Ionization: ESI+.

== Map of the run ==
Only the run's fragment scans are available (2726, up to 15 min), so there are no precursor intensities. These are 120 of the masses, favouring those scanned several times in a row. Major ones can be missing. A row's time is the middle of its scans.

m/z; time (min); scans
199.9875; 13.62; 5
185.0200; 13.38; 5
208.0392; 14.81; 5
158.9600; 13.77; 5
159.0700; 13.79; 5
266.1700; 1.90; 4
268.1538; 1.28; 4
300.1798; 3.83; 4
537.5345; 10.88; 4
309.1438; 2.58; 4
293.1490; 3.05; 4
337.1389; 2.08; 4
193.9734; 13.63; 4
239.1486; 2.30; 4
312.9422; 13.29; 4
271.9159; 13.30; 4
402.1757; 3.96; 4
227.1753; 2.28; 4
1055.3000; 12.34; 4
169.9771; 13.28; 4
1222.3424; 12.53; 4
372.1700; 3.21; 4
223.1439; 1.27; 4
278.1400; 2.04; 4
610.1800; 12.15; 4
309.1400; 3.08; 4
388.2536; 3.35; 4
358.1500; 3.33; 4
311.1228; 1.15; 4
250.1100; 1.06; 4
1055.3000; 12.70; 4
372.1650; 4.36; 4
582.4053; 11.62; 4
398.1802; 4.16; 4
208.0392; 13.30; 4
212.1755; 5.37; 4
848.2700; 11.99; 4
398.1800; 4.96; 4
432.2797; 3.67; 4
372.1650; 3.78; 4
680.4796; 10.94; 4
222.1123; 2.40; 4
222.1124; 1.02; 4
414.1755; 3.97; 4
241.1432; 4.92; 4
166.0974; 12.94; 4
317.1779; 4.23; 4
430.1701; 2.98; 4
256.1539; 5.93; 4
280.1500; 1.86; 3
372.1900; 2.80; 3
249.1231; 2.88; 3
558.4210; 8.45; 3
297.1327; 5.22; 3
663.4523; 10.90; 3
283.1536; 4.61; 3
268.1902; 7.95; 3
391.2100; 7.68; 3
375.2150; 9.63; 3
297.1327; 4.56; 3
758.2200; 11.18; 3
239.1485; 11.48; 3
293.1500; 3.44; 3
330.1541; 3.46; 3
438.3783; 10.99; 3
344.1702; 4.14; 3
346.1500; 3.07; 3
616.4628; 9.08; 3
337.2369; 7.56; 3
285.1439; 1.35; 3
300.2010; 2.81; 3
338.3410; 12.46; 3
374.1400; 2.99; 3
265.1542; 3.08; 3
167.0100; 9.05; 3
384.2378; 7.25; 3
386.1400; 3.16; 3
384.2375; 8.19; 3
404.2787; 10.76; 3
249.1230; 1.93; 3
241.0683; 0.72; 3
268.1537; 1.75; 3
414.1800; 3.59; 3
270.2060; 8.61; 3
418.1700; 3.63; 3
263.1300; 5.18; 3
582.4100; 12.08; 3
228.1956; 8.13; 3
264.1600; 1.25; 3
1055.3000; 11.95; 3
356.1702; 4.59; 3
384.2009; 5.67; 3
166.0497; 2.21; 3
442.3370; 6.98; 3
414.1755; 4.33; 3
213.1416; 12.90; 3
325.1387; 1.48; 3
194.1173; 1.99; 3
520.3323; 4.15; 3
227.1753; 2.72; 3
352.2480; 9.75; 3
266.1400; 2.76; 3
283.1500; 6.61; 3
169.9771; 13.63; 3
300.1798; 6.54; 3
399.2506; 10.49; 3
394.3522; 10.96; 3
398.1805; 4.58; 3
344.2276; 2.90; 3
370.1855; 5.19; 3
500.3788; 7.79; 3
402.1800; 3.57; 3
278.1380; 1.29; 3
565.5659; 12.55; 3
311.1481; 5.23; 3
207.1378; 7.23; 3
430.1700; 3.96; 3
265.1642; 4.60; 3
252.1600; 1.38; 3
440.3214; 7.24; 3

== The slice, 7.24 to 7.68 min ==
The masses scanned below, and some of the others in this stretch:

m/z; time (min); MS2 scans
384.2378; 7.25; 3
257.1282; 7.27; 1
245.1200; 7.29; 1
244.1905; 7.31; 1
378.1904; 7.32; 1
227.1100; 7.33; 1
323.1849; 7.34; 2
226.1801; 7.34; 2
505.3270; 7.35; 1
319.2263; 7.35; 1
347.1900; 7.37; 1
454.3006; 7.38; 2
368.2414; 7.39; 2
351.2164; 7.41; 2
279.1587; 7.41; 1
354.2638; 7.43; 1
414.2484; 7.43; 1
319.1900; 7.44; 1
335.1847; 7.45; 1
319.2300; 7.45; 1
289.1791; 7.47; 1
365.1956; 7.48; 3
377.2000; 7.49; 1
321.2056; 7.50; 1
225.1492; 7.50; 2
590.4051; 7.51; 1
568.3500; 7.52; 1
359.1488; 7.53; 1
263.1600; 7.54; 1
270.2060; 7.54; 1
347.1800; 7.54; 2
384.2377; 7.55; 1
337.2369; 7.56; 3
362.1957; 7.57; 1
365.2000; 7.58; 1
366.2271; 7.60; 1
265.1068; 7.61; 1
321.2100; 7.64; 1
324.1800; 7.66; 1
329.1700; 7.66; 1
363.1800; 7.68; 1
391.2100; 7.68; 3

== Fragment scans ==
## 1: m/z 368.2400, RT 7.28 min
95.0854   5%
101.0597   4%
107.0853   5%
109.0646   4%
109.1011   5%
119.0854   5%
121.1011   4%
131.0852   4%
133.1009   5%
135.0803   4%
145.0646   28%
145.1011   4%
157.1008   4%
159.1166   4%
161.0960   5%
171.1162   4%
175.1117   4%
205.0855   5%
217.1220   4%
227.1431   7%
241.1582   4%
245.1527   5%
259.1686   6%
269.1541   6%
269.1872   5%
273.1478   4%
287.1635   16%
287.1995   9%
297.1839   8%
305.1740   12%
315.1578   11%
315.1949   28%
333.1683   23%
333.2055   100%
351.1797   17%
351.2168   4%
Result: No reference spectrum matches. Formula: undetermined. Low-mass fragments fit 109.1011 C8H13+, 107.0853 C8H11+.

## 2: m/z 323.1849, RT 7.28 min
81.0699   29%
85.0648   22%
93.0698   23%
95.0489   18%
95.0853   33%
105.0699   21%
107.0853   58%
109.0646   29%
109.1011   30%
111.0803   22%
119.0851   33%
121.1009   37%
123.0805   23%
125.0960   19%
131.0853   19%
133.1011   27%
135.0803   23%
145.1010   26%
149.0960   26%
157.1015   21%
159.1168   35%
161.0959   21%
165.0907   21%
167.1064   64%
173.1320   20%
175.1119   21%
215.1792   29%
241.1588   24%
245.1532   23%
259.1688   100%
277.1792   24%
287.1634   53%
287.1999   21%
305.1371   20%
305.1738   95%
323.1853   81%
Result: Ion formula C18H27O5+; adduct and structure open.
Annotated peaks: 81.0699 C6H9+; 85.0648 C5H9O+; 93.0698 C7H9+; 95.0489 C6H7O+; 95.0853 C7H11+; 105.0699 C8H9+; 107.0853 C8H11+; 109.0646 C7H9O+; 109.1011 C8H13+; 111.0803 C7H11O+; 119.0851 C9H11+; 125.0960 C8H13O+; 131.0853 C10H11+; 149.0960 C10H13O+; 157.1015 C12H13+; 161.0959 C11H13O+; 165.0907 C10H13O2+; 167.1064 C10H15O2+; 173.1320 C13H17+; 175.1119 C12H15O+; 215.1792 C16H23+; 241.1588 C17H21O+; 245.1532 C16H21O2+ loss of C2H6O3; 259.1688 C17H23O2+ loss of CH2O2 + H2O; 277.1792 C17H25O3+ loss of CH2O2; 287.1634 C18H23O3+ loss of 2 H2O; 305.1738 C18H25O4+ loss of H2O; 323.1853 C18H27O5+ precursor

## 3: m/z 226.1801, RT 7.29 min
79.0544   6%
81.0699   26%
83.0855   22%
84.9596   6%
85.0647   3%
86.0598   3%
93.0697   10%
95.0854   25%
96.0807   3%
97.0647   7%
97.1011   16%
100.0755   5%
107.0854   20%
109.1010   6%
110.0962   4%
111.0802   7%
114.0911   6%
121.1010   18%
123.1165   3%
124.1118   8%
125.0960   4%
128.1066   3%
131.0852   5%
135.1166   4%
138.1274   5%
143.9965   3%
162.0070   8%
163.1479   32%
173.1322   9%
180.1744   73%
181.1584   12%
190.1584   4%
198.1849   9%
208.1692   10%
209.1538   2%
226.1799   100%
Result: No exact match. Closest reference: Brassylic acid, O=C(O)CCCCCCCCCCCC(=O)O ([M+H-H2O]+ 227.1642), shifted by -0.9840 (+HN -O). Ion formula C13H24NO2+. Most simply O replaced by NH (such as acid to amide), position undetermined. The link is tentative.
Annotated peaks: 79.0544 C6H7+; 81.0699 C6H9+; 83.0855 C6H11+; 85.0647 C5H9O+; 93.0697 C7H9+; 95.0854 C7H11+; 96.0807 C6H10N+; 97.0647 C6H9O+; 97.1011 C7H13+; 100.0755 C5H10NO+; 107.0854 C8H11+; 109.1010 C8H13+; 110.0962 C7H12N+; 111.0802 C7H11O+; 114.0911 C6H12NO+; 123.1165 C9H15+; 124.1118 C8H14N+; 125.0960 C8H13O+; 128.1066 C7H14NO+ loss of C6H10O; 131.0852 C10H11+; 135.1166 C10H15+ loss of C3H9NO2; 138.1274 C9H16N+ loss of C4H8O2; 163.1479 C12H19+ loss of CH5NO2; 173.1322 C13H17+ loss of 2 H2O + NH3; 180.1744 C12H22N+ loss of CH2O2; 181.1584 C12H21O+ loss of CH3NO; 190.1584 C13H20N+ loss of 2 H2O; 208.1692 C13H22NO+ loss of H2O; 209.1538 C13H21O2+ loss of NH3; 226.1799 C13H24NO2+ precursor

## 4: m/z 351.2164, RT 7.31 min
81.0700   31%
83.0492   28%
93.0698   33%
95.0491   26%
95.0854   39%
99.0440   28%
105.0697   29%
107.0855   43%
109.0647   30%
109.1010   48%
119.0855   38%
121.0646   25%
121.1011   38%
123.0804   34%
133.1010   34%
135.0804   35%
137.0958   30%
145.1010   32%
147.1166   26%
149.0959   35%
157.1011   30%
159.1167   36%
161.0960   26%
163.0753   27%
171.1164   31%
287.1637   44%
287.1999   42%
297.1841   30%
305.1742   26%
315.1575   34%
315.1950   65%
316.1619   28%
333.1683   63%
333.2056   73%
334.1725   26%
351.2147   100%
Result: Ion formula C20H31O5+; adduct and structure open.
Annotated peaks: 81.0700 C6H9+; 83.0492 C5H7O+; 93.0698 C7H9+; 95.0491 C6H7O+; 95.0854 C7H11+; 99.0440 C5H7O2+; 105.0697 C8H9+; 107.0855 C8H11+; 109.0647 C7H9O+; 109.1010 C8H13+; 119.0855 C9H11+; 121.0646 C8H9O+; 137.0958 C9H13O+; 147.1166 C11H15+; 149.0959 C10H13O+; 157.1011 C12H13+; 161.0960 C11H13O+; 163.0753 C10H11O2+; 171.1164 C13H15+; 287.1637 C18H23O3+; 287.1999 C19H27O2+ loss of CH2O2 + H2O; 297.1841 C20H25O2+ loss of 3 H2O; 305.1742 C18H25O4+ loss of C2H6O; 315.1950 C20H27O3+ loss of 2 H2O; 333.2056 C20H29O4+ loss of H2O; 351.2147 C20H31O5+ precursor

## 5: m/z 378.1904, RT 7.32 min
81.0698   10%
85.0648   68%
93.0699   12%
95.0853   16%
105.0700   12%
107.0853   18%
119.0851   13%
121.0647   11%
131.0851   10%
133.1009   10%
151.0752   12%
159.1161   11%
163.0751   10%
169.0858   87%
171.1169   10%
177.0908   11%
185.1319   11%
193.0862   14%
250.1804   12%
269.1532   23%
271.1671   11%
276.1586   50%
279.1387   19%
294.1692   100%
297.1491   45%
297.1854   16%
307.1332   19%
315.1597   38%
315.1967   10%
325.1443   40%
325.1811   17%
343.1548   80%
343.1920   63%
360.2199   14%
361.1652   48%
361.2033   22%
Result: Ion formula C20H28NO6+; adduct and structure open.
Annotated peaks: 81.0698 C6H9+; 85.0648 C5H9O+; 93.0699 C7H9+; 95.0853 C7H11+; 105.0700 C8H9+; 107.0853 C8H11+; 119.0851 C9H11+; 121.0647 C8H9O+; 131.0851 C10H11+; 151.0752 C9H11O2+; 163.0751 C10H11O2+; 169.0858 C9H13O3+; 171.1169 C13H15+; 177.0908 C11H13O2+; 185.1319 C14H17+; 193.0862 C11H13O3+; 250.1804 C15H24NO2+; 269.1532 C18H21O2+; 276.1586 C16H22NO3+; 294.1692 C16H24NO4+ loss of C4H4O2; 307.1332 C20H19O3+

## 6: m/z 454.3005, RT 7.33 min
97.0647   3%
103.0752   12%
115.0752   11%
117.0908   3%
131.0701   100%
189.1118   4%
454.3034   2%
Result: Ion formula probably C21H44NO9+.
Annotated peaks: 103.0752 C5H11O2+; 115.0752 C6H11O2+; 131.0701 C6H11O3+; 454.3034 C21H44NO9+ precursor

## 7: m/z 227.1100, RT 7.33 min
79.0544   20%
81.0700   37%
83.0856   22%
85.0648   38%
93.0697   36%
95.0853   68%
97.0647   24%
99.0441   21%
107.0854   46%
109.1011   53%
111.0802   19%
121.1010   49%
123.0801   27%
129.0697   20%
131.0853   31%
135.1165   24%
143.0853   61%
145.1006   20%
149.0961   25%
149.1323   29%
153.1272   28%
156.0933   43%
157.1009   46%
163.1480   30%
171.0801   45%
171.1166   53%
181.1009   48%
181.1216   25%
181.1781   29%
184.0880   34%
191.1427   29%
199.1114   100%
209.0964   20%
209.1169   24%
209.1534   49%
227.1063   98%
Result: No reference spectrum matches. Formula: undetermined. Low-mass fragments fit 163.1480 C12H19+, 153.1272 C10H17O+, 149.1323 C11H17+, 149.0961 C10H13O+, 135.1165 C10H15+, 111.0802 C7H11O+, 109.1011 C8H13+, 107.0854 C8H11+, 99.0441 C5H7O2+, 97.0647 C6H9O+, 95.0853 C7H11+, 93.0697 C7H9+, 85.0648 C5H9O+, 83.0856 C6H11+, 81.0700 C6H9+, 79.0544 C6H7+.

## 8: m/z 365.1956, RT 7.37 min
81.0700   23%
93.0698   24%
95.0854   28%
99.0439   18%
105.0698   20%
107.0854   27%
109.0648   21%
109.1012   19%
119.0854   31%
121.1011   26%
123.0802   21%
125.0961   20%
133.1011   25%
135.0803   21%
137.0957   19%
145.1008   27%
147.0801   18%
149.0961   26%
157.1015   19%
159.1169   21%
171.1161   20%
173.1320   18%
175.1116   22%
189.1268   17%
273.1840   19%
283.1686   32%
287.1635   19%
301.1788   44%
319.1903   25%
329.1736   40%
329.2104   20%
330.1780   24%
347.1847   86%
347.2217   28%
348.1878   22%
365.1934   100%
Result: C20H29O6+; most likely C20H28O6 as [M+H]+. No structure assigned.
Annotated peaks: 81.0700 C6H9+; 93.0698 C7H9+; 95.0854 C7H11+; 99.0439 C5H7O2+; 105.0698 C8H9+; 107.0854 C8H11+; 109.0648 C7H9O+; 109.1012 C8H13+; 119.0854 C9H11+; 125.0961 C8H13O+; 137.0957 C9H13O+; 147.0801 C10H11O+; 149.0961 C10H13O+; 157.1015 C12H13+; 171.1161 C13H15+; 173.1320 C13H17+; 175.1116 C12H15O+; 189.1268 C13H17O+; 273.1840 C18H25O2+ loss of C2H4O4; 283.1686 C19H23O2+; 287.1635 C18H23O3+ loss of C2H6O3; 301.1788 C19H25O3+ loss of CH2O2 + H2O; 319.1903 C19H27O4+ loss of CH2O2; 329.1736 C20H25O4+ loss of 2 H2O; 347.1847 C20H27O5+ loss of H2O; 365.1934 C20H29O6+ precursor

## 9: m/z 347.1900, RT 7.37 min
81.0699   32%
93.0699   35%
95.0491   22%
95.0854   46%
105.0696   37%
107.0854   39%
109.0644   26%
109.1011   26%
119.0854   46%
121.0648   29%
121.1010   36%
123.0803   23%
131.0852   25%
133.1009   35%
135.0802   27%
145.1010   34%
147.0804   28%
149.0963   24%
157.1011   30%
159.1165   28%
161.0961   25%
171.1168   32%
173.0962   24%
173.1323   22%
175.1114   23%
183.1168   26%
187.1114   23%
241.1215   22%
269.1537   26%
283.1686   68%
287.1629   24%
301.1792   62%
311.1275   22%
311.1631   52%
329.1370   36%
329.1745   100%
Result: Reads as calcium adduct ion (CaC16H34NO2Cl+).

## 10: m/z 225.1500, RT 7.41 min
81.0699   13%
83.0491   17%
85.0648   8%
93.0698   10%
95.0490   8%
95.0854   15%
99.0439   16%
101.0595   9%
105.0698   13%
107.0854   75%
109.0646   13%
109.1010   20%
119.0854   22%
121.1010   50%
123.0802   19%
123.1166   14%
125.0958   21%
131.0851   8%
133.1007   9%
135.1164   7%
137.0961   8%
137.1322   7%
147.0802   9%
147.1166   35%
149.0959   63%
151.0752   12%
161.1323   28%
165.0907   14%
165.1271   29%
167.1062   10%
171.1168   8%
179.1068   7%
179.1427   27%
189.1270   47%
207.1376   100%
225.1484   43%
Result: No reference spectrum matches. Formula: undetermined. Low-mass fragments fit 171.1168 C13H15+, 165.1271 C11H17O+, 161.1323 C12H17+, 151.0752 C9H11O2+, 149.0959 C10H13O+, 147.1166 C11H15+, 137.1322 C10H17+, 137.0961 C9H13O+, 135.1164 C10H15+, 125.0958 C8H13O+, 123.1166 C9H15+, 119.0854 C9H11+, 109.1010 C8H13+, 109.0646 C7H9O+, 107.0854 C8H11+, 105.0698 C8H9+, 101.0595 C5H9O2+, 99.0439 C5H7O2+, 95.0854 C7H11+, 95.0490 C6H7O+, 93.0698 C7H9+, 85.0648 C5H9O+, 83.0491 C5H7O+, 81.0699 C6H9+.

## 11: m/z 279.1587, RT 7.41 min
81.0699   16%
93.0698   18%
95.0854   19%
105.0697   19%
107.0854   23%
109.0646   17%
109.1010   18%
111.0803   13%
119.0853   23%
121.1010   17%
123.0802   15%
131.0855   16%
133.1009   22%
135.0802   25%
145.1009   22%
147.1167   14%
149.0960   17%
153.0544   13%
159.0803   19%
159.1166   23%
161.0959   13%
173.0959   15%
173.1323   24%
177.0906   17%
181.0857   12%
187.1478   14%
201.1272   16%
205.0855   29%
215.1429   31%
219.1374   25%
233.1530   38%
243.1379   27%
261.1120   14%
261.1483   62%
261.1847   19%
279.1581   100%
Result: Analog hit: Damsin | C=C1C(=O)OC2C1CCC(C)C1CCC(=O)C12C | [M+H]+ | delta +30.0106 | +CH2O. Ion C16H23O4+, neutral C16H22O4. The scaffold is a hypothesis.
Annotated peaks: 81.0699 C6H9+; 93.0698 C7H9+; 95.0854 C7H11+; 105.0697 C8H9+; 107.0854 C8H11+; 109.0646 C7H9O+; 111.0803 C7H11O+; 119.0853 C9H11+; 131.0855 C10H11+; 147.1167 C11H15+; 149.0960 C10H13O+; 159.0803 C11H11O+; 161.0959 C11H13O+; 173.0959 C12H13O+; 177.0906 C11H13O2+; 187.1478 C14H19+ loss of C2H4O4; 201.1272 C14H17O+ loss of C2H6O3; 205.0855 C12H13O3+ loss of C4H10O; 215.1429 C15H19O+ loss of CH2O2 + H2O; 219.1374 C14H19O2+ loss of C2H4O2; 233.1530 C15H21O2+ loss of CH2O2; 243.1379 C16H19O2+ loss of 2 H2O; 261.1483 C16H21O3+ loss of H2O; 279.1581 C16H23O4+ precursor

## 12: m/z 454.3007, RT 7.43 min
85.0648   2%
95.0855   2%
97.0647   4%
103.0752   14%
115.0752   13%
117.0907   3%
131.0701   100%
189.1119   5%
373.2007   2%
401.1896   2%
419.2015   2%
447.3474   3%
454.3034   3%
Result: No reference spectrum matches. Ranked ion formulas (unconfirmed): C21H44NO9+ 0.76. If right, neutral C21H40O9, [M+NH4]+. Under C21H44NO9+: assigned product ions: 189.1119 C9H17O4+, 131.0701 C6H11O3+, 115.0752 C6H11O2+, 103.0752 C5H11O2+.

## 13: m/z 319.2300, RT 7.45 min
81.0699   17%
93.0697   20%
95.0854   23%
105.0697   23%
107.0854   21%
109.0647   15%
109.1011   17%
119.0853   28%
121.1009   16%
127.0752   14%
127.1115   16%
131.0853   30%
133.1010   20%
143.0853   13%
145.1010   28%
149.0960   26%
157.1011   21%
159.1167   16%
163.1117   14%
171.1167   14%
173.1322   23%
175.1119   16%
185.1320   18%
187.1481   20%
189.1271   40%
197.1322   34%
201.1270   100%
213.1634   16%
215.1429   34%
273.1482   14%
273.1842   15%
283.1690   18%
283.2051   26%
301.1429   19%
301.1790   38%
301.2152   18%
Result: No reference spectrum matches. Formula: undetermined. Low-mass fragments fit 127.1115 C8H15O+, 119.0853 C9H11+, 109.1011 C8H13+, 109.0647 C7H9O+, 107.0854 C8H11+, 105.0697 C8H9+, 95.0854 C7H11+, 93.0697 C7H9+, 81.0699 C6H9+.

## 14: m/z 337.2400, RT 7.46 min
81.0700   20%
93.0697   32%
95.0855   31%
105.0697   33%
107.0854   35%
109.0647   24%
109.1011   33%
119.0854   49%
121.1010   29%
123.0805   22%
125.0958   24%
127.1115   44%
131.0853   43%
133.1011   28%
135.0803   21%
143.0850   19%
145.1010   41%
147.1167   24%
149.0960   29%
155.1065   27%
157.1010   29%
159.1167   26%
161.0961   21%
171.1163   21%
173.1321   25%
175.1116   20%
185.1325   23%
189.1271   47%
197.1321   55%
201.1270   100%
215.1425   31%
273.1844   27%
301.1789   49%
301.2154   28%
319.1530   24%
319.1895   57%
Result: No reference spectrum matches. Formula: undetermined. Low-mass fragments fit 173.1321 C13H17+, 147.1167 C11H15+, 131.0853 C10H11+, 127.1115 C8H15O+, 125.0958 C8H13O+, 119.0854 C9H11+, 109.1011 C8H13+, 109.0647 C7H9O+, 107.0854 C8H11+, 105.0697 C8H9+, 95.0855 C7H11+, 93.0697 C7H9+, 81.0700 C6H9+.

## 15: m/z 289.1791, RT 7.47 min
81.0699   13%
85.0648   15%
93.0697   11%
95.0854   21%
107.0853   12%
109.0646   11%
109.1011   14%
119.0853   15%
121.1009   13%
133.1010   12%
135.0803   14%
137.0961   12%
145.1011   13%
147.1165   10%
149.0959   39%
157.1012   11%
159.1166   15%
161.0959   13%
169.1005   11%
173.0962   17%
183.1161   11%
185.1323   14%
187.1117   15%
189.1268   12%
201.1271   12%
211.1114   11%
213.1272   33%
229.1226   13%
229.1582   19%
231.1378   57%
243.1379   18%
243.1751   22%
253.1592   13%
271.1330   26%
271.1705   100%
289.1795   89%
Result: Ion formula C18H25O3+; adduct and structure open.
Annotated peaks: 81.0699 C6H9+; 85.0648 C5H9O+; 93.0697 C7H9+; 95.0854 C7H11+; 107.0853 C8H11+; 109.0646 C7H9O+; 109.1011 C8H13+; 119.0853 C9H11+; 137.0961 C9H13O+; 147.1165 C11H15+; 149.0959 C10H13O+; 157.1012 C12H13+; 161.0959 C11H13O+; 169.1005 C13H13+; 173.0962 C12H13O+; 183.1161 C14H15+; 185.1323 C14H17+; 187.1117 C13H15O+; 189.1268 C13H17O+; 201.1271 C14H17O+ loss of C4H8O2; 211.1114 C15H15O+; 213.1272 C15H17O+ loss of C3H8O2; 229.1226 C15H17O2+ loss of C3H8O; 229.1582 C16H21O+ loss of C2H4O2; 231.1378 C15H19O2+ loss of C3H6O; 243.1379 C16H19O2+ loss of C2H6O; 253.1592 C18H21O+ loss of 2 H2O; 289.1795 C18H25O3+ precursor

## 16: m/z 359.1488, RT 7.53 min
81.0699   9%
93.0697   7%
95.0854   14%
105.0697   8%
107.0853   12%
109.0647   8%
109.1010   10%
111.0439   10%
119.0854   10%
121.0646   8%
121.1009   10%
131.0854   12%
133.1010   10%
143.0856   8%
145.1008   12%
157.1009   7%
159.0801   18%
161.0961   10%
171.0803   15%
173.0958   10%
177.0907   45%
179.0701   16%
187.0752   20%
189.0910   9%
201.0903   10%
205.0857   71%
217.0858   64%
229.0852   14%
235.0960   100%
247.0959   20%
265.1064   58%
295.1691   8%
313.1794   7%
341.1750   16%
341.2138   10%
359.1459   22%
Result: C20H23O6+; most likely C20H22O6 as [M+H]+. No structure assigned.
Annotated peaks: 81.0699 C6H9+; 93.0697 C7H9+; 95.0854 C7H11+; 105.0697 C8H9+; 107.0853 C8H11+; 109.0647 C7H9O+; 109.1010 C8H13+; 111.0439 C6H7O2+; 119.0854 C9H11+; 121.0646 C8H9O+; 131.0854 C10H11+; 143.0856 C11H11+; 157.1009 C12H13+; 159.0801 C11H11O+; 161.0961 C11H13O+; 171.0803 C12H11O+; 173.0958 C12H13O+; 177.0907 C11H13O2+; 179.0701 C10H11O3+; 187.0752 C12H11O2+; 189.0910 C12H13O2+; 201.0903 C13H13O2+; 205.0857 C12H13O3+; 217.0858 C13H13O3+; 229.0852 C14H13O3+; 235.0960 C13H15O4+; 247.0959 C14H15O4+; 265.1064 C14H17O5+ loss of C6H6O; 359.1459 C20H23O6+ precursor
Candidates for C20H22O6 [M+H]+, with the chance of each: 0.06 COc1cc(C2c3cc(O)c(OC)cc3C3OCC2C3CO)ccc1O; 0.05 pinoresinol, COc1cc(C2OCC3C(c4ccc(O)c(OC)c4)OCC23)ccc1O; 0.89 other

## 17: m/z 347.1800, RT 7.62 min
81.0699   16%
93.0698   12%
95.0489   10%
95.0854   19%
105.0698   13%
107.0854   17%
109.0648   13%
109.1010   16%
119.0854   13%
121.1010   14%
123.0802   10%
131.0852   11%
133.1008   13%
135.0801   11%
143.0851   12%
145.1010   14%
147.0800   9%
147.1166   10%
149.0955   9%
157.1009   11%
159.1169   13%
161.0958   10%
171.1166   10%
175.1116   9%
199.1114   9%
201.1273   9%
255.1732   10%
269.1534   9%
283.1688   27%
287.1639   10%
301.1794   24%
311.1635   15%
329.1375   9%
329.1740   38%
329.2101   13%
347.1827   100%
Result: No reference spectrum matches. Formula: undetermined. Low-mass fragments fit 171.1166 C13H15+, 157.1009 C12H13+, 149.0955 C10H13O+, 147.1166 C11H15+, 143.0851 C11H11+, 131.0852 C10H11+, 119.0854 C9H11+, 109.1010 C8H13+, 109.0648 C7H9O+, 107.0854 C8H11+, 105.0698 C8H9+, 95.0854 C7H11+, 95.0489 C6H7O+, 93.0698 C7H9+, 81.0699 C6H9+.

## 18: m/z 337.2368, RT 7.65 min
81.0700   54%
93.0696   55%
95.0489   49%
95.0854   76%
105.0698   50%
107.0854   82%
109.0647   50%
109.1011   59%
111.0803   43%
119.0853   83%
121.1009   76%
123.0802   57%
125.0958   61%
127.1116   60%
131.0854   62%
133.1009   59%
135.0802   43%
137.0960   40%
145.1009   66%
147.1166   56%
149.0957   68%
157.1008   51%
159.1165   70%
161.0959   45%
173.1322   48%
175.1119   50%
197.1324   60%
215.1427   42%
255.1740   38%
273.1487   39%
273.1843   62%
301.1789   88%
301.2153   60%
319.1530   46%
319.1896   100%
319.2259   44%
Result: C20H33O4+; most likely C20H32O4 as [M+H]+. No structure assigned.
Annotated peaks: 81.0700 C6H9+; 93.0696 C7H9+; 95.0489 C6H7O+; 95.0854 C7H11+; 105.0698 C8H9+; 107.0854 C8H11+; 109.0647 C7H9O+; 109.1011 C8H13+; 111.0803 C7H11O+; 119.0853 C9H11+; 125.0958 C8H13O+; 127.1116 C8H15O+; 131.0854 C10H11+; 137.0960 C9H13O+; 147.1166 C11H15+; 149.0957 C10H13O+; 157.1008 C12H13+; 161.0959 C11H13O+; 173.1322 C13H17+; 175.1119 C12H15O+; 255.1740 C18H23O+; 273.1843 C18H25O2+; 301.2153 C20H29O2+ loss of 2 H2O; 319.2259 C20H31O3+ loss of H2O

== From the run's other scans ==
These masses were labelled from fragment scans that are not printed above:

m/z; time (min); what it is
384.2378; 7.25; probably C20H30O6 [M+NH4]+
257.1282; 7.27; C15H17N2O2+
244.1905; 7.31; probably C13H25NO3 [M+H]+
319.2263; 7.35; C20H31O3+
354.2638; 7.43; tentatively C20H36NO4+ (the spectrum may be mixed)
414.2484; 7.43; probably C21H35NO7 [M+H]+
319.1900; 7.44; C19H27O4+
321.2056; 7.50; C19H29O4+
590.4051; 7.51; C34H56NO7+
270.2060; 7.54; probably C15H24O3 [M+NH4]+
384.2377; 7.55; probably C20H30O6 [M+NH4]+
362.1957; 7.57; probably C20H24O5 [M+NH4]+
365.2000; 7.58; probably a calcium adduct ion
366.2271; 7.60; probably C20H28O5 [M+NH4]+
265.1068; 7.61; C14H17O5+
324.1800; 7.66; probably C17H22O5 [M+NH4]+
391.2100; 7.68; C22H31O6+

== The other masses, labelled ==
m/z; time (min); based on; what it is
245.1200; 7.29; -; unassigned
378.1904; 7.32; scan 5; C20H28NO6+
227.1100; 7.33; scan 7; unassigned
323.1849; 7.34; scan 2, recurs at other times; C18H27O5+ (perhaps background, or a peak's tail)
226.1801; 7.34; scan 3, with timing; probably [M+H-H2O]+ of the molecule that gives 244.1905 (C13H25NO3)
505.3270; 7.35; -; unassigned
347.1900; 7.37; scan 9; probably a calcium adduct ion
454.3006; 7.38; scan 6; tentatively C21H44NO9+
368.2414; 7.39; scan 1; unassigned
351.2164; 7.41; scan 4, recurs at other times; C20H31O5+ (perhaps background, or a peak's tail)
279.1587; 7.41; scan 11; probably C16H22O4 [M+H]+
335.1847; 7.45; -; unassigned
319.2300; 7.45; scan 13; unassigned
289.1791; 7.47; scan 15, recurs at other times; C18H25O3+ (perhaps background, or a peak's tail)
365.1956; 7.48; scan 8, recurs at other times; probably C20H28O6 [M+H]+ (perhaps background, or a peak's tail)
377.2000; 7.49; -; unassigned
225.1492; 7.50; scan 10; unassigned
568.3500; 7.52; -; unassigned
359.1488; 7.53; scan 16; probably C20H22O6 [M+H]+
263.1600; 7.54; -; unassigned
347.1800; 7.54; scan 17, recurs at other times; unassigned (perhaps background, or a peak's tail)
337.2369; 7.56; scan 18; probably C20H32O4 [M+H]+
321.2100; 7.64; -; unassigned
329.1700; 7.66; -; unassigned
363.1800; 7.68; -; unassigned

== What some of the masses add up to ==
- At 7.31 min, 2 masses probably come from one molecule, C13H25NO3: 244.1905 [M+H]+ and 226.1801 [M+H-H2O]+.